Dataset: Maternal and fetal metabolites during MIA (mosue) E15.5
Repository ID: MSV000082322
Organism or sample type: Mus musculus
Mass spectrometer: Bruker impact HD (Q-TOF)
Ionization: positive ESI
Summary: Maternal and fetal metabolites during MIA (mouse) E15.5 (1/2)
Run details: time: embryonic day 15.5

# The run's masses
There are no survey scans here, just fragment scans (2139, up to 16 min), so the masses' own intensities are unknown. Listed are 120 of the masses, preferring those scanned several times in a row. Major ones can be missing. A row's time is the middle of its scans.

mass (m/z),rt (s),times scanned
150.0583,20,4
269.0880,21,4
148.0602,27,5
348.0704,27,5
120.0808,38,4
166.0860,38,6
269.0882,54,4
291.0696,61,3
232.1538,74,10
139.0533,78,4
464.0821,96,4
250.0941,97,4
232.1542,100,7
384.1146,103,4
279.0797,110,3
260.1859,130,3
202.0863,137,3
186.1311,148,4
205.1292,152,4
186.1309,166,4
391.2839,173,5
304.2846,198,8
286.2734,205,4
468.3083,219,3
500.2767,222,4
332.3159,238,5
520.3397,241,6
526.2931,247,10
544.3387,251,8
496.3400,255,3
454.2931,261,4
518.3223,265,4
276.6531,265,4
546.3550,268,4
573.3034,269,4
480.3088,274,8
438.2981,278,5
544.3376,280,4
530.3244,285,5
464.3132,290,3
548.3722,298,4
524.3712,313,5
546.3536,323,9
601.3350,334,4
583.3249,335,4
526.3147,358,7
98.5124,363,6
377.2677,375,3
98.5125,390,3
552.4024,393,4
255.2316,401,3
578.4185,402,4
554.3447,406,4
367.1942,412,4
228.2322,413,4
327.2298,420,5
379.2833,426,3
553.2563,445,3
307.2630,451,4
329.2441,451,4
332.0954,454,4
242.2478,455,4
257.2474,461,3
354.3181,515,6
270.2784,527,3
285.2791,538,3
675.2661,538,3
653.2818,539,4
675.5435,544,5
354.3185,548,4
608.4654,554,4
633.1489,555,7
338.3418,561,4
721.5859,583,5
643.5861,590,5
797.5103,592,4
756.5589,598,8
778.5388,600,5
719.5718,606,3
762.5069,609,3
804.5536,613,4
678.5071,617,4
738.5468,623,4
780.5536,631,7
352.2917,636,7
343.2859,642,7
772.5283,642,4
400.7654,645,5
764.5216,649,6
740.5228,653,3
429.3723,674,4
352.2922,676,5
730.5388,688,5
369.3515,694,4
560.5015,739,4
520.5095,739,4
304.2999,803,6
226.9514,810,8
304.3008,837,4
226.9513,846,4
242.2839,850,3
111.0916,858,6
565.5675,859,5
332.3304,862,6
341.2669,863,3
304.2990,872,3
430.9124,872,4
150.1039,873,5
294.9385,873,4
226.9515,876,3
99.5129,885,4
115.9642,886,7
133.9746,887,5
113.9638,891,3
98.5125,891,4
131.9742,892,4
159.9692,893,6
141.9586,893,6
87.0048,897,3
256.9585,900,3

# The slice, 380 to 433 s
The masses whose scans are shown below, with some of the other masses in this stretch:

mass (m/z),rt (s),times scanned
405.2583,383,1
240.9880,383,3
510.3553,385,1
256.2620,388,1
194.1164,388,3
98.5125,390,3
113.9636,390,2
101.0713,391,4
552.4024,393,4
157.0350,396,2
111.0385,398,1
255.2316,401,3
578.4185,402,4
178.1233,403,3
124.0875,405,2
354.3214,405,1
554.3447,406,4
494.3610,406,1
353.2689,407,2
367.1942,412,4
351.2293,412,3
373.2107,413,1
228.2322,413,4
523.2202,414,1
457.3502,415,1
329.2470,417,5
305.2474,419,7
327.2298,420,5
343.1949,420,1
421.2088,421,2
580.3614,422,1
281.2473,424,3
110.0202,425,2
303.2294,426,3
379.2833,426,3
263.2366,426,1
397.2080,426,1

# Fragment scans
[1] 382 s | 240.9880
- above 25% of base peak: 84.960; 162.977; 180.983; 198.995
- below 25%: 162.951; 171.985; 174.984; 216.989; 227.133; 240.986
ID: Reads as inorganic or metal-containing ion. Confidence 0.80.

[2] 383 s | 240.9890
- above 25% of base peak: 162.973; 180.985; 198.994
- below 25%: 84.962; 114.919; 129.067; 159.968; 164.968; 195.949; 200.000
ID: Reads as inorganic or metal-containing ion. Confidence 0.80.

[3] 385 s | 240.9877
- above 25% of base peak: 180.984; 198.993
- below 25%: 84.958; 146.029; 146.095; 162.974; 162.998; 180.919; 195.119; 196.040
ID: Reads as inorganic or metal-containing ion. Confidence 0.80.

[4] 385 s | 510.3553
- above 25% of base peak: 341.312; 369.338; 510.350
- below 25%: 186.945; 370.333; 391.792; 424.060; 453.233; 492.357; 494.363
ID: lysophosphatidylethanolamine; LPE 20:0; C25H52NO7P; [M+H]+.

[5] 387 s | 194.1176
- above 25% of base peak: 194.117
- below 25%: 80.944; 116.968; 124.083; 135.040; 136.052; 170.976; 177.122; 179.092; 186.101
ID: Best ion formula, uncertain: C11H16NO2+.

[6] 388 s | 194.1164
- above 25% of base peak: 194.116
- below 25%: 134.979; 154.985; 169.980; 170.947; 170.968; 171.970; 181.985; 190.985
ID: Best ion formula, uncertain: C11H16NO2+. A better scan would help confirm this.

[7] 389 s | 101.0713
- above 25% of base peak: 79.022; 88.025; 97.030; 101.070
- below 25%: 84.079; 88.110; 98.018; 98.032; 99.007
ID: Ion C4H9N2O+, likely [M+H]+ of C4H8N2O; structure open. Much of the strong signal is not assigned to this ion.

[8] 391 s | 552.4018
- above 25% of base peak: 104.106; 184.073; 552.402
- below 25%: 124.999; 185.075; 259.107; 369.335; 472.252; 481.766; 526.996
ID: Fragments are those of a lysophosphatidylcholine. Mass fits LPC 20:0, C28H58NO7P, as [M+H]+.
Fragment ions:
104.106: C5H14NO+
124.999: C2H6O4P+
184.073: C5H15NO4P+
259.107: C12H20O4P+
369.335: C23H45O3+
552.402: C28H59NO7P+ precursor

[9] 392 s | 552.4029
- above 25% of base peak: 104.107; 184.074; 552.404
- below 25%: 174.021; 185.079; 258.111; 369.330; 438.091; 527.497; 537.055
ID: LPC 20:0, C28H58NO7P, [M+H]+; lysophosphatidylcholine by its class-specific fragments.
Fragment ions:
104.107: C5H14NO+
184.074: C5H15NO4P+
552.404: C28H59NO7P+ precursor

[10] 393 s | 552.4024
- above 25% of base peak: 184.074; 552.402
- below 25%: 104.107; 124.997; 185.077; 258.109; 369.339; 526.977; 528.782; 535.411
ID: LPC 20:0, C28H58NO7P, [M+H]+; lysophosphatidylcholine by its class-specific fragments. Branching and the place of the chain on the backbone are not determined.
Fragment ions:
104.107: C5H14NO+
258.109: C8H21NO6P+
552.402: C28H59NO7P+ precursor

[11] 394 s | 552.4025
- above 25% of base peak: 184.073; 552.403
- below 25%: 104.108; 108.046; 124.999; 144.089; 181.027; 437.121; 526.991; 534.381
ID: Tentatively the lipid LPC 20:0 (C28H58NO7P, [M+H]+). Confidence 0.58.
Fragment ions:
124.999: C2H6O4P+
184.073: C5H15NO4P+
552.403: C28H59NO7P+ precursor

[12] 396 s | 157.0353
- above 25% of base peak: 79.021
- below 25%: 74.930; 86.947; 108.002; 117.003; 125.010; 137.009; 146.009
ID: Best ion formula, uncertain: C4H13O2S2+. This spectrum alone may not be enough to confirm it. Confidence 0.71.
Fragment ions:
79.021: C2H7OS+

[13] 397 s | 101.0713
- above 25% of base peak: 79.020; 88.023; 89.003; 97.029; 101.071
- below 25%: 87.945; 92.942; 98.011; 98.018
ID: Best ion formula, uncertain: C4H9N2O+. A better scan would help confirm this. Much of the strong signal is not assigned to this ion.

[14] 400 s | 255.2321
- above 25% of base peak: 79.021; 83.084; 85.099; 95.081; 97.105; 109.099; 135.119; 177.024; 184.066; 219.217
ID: Best ion formula, uncertain: C16H31O2+. Much of the strong signal is not assigned to this ion.

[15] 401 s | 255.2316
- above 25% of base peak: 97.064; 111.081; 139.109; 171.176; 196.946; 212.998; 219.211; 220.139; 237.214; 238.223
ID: The ion is C16H31O2+. Much of the strong signal is not assigned to this ion.

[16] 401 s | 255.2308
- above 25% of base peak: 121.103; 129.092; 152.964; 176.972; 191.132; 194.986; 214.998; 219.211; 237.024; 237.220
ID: The ion is C16H31O2+. Much of the strong signal is not assigned to this ion.

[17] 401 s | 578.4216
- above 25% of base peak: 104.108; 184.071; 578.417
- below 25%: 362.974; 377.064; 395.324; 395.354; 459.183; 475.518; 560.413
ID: Tentatively the lipid LPC 22:1 (C30H60NO7P, [M+H]+). A better scan would help confirm this. Confidence 0.69.
Fragment ions:
104.108: C5H14NO+
184.071: C5H15NO4P+
395.354: C28H45N+•
578.417: C30H61NO7P+ precursor

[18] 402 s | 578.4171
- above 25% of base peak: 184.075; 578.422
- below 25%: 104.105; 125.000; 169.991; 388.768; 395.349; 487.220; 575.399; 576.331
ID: Formula candidates: C30H61NO7P+ 0.80. The first would be C30H60NO7P as [M+H]+. If C30H61NO7P+: assigned product ions: 395.349 C25H47O3+, 184.075 C12H10NO+, 125.000 C2H6O4P+, 104.105 C5H14NO+. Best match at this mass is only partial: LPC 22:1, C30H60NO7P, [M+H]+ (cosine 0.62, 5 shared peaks).

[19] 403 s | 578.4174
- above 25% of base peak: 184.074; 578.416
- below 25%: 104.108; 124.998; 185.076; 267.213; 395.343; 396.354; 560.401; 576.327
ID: The ion is C30H61NO7P+. A better scan would help confirm this.

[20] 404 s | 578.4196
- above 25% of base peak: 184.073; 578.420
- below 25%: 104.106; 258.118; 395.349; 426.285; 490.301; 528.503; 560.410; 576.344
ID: Fragments are those of a lysophosphatidylcholine. Mass fits LPC 22:1, C30H60NO7P, as [M+H]+.
Fragment ions:
104.106: C5H14NO+
184.073: C5H15NO4P+
395.349: C25H47O3+
578.420: C30H61NO7P+ precursor

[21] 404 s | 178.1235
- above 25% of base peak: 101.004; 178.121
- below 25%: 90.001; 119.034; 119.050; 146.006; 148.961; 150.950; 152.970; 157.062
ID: Best ion formula, uncertain: C11H16NO+. A better scan would help confirm this.

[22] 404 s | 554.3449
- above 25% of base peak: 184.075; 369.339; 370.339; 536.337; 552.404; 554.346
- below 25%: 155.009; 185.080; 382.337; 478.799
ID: Best ion formula, uncertain: C26H53NO9P+.

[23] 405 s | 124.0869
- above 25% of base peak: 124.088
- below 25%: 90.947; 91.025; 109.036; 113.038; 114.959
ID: Best ion formula, uncertain: C6H10N3+.

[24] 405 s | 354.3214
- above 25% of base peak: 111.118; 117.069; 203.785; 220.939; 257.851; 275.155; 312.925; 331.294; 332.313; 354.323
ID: Small ions: 117.069 C9H9+.

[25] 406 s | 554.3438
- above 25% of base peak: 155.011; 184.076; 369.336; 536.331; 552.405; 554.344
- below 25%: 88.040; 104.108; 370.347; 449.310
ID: Tentatively the lipid LPS 20:0 (C26H52NO9P, [M+H]+).

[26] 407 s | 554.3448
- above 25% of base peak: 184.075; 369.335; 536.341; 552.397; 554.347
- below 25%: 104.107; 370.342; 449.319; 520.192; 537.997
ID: Best ion formula, uncertain: C26H53NO9P+. Confidence 0.61.
Fragment ions:
104.107: C5H14NO+
184.075: C12H10NO+
369.335: C23H45O3+
554.347: C26H53NO9P+ precursor

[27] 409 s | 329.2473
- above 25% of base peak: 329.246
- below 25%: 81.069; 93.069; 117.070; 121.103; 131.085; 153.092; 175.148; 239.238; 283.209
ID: The ion is C22H33O2+. A better scan would help confirm this.

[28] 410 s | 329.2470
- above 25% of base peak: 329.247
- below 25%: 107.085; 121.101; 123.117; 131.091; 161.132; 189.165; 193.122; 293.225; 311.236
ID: Tentatively the lipid FA 22:6 (C22H32O2, [M+H]+). Confidence 0.60.
Fragment ions:
107.085: C8H11+
121.101: C9H13+
123.117: C9H15+
161.132: C12H17+
193.122: C12H17O2+
293.225: C22H29+
311.236: C22H31O+
329.247: C22H33O2+ precursor

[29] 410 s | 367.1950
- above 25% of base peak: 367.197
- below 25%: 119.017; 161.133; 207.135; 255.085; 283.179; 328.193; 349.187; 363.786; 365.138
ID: Not annotated.

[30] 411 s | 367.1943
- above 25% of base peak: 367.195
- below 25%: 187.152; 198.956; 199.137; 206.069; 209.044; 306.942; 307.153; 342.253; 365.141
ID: Unassigned.

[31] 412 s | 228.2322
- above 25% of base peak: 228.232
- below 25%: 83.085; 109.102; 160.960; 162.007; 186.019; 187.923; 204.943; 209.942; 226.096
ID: Best ion formula, uncertain: C14H30NO+.

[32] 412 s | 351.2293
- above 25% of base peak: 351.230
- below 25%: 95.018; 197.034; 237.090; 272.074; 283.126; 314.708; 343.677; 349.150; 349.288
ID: Elutes with scan 28, and together they fit one molecule, C22H32O2, as [M+H]+ there and [M+Na]+ here. The ion is then C22H32NaO2+.

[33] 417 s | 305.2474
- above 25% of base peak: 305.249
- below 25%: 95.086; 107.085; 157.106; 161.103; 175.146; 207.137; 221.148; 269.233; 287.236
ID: The ion is C20H33O2+.

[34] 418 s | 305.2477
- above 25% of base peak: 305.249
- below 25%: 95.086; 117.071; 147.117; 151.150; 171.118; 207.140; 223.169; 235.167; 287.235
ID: Mass differences fit H2O to 287.235. Small ions: 147.117 C11H15+, 95.086 C7H11+.

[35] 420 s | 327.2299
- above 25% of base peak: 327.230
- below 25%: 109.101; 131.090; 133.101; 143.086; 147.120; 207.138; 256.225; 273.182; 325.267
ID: Best ion formula, uncertain: C20H32NaO2+. A better scan would help confirm this.

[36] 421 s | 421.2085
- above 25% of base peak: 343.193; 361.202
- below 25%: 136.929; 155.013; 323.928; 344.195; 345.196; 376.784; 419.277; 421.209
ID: Best ion formula, uncertain: C23H30N2NaO4+.

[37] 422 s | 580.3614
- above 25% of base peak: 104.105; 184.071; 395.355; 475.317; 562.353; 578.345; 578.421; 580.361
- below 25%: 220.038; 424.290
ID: Best ion formula, uncertain: C28H55NO9P+.

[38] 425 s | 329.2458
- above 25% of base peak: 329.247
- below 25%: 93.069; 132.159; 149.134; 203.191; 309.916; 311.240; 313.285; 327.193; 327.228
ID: Best ion formula, uncertain: C22H33O2+.

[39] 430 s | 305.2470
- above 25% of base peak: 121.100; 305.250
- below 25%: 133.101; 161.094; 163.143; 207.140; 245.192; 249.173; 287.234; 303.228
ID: Small ions: 133.101 C10H13+, 121.100 C9H13+.

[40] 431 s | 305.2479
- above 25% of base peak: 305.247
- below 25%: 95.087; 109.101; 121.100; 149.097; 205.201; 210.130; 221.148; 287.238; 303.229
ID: The ion is C20H33O2+.

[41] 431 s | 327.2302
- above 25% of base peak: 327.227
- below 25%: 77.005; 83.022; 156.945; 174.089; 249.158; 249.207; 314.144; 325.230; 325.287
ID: The ion is C20H32NaO2+. This ion alone may not settle the call.

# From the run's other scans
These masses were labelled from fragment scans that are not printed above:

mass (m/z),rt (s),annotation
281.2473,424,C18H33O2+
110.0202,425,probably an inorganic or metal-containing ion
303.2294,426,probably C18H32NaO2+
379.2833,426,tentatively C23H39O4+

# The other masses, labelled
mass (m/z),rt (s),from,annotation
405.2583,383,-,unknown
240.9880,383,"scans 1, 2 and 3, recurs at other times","probably an inorganic or metal-containing ion (perhaps background, or a peak's tail)"
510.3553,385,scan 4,"LPE 20:0, C25H52NO7P [M+H]+"
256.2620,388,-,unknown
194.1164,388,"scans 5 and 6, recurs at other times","tentatively C11H16NO2+ (perhaps background, or a peak's tail)"
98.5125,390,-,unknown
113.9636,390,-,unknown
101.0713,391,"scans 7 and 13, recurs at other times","probably C4H8N2O [M+H]+ (the spectrum may be mixed) (perhaps background, or a peak's tail)"
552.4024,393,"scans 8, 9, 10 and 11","LPC 20:0, C28H58NO7P [M+H]+"
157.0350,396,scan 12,tentatively C4H13O2S2+
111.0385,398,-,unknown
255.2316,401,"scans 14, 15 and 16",tentatively C16H31O2+ (the spectrum may be mixed)
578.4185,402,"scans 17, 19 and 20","LPC 22:1, C30H60NO7P [M+H]+"
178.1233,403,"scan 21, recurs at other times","tentatively C11H16NO+ (perhaps background, or a peak's tail)"
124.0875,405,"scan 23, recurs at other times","tentatively C6H10N3+ (perhaps background, or a peak's tail)"
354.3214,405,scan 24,unknown
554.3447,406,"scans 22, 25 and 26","tentatively LPS 20:0, C26H52NO9P [M+H]+"
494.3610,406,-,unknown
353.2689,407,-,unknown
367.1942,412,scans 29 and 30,unknown
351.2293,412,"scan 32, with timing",probably [M+Na]+ of the molecule that gives 329.2470 (tentatively FA 22:6)
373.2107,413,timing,probably [M+2Na-H]+ of the molecule that gives 329.2470 (tentatively FA 22:6)
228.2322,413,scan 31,tentatively C14H30NO+
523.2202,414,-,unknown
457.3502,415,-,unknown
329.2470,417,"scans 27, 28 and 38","tentatively FA 22:6, C22H32O2 [M+H]+"
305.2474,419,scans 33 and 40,probably C20H33O2+
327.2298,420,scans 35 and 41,tentatively C20H32NaO2+
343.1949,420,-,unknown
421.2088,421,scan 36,tentatively C23H30N2NaO4+
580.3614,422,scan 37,tentatively C28H55NO9P+
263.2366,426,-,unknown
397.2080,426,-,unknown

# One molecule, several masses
- At 417 s, 3 masses probably come from one molecule, tentatively FA 22:6 (C22H32O2): 329.2470 [M+H]+, 351.2293 [M+Na]+ and 373.2107 [M+2Na-H]+.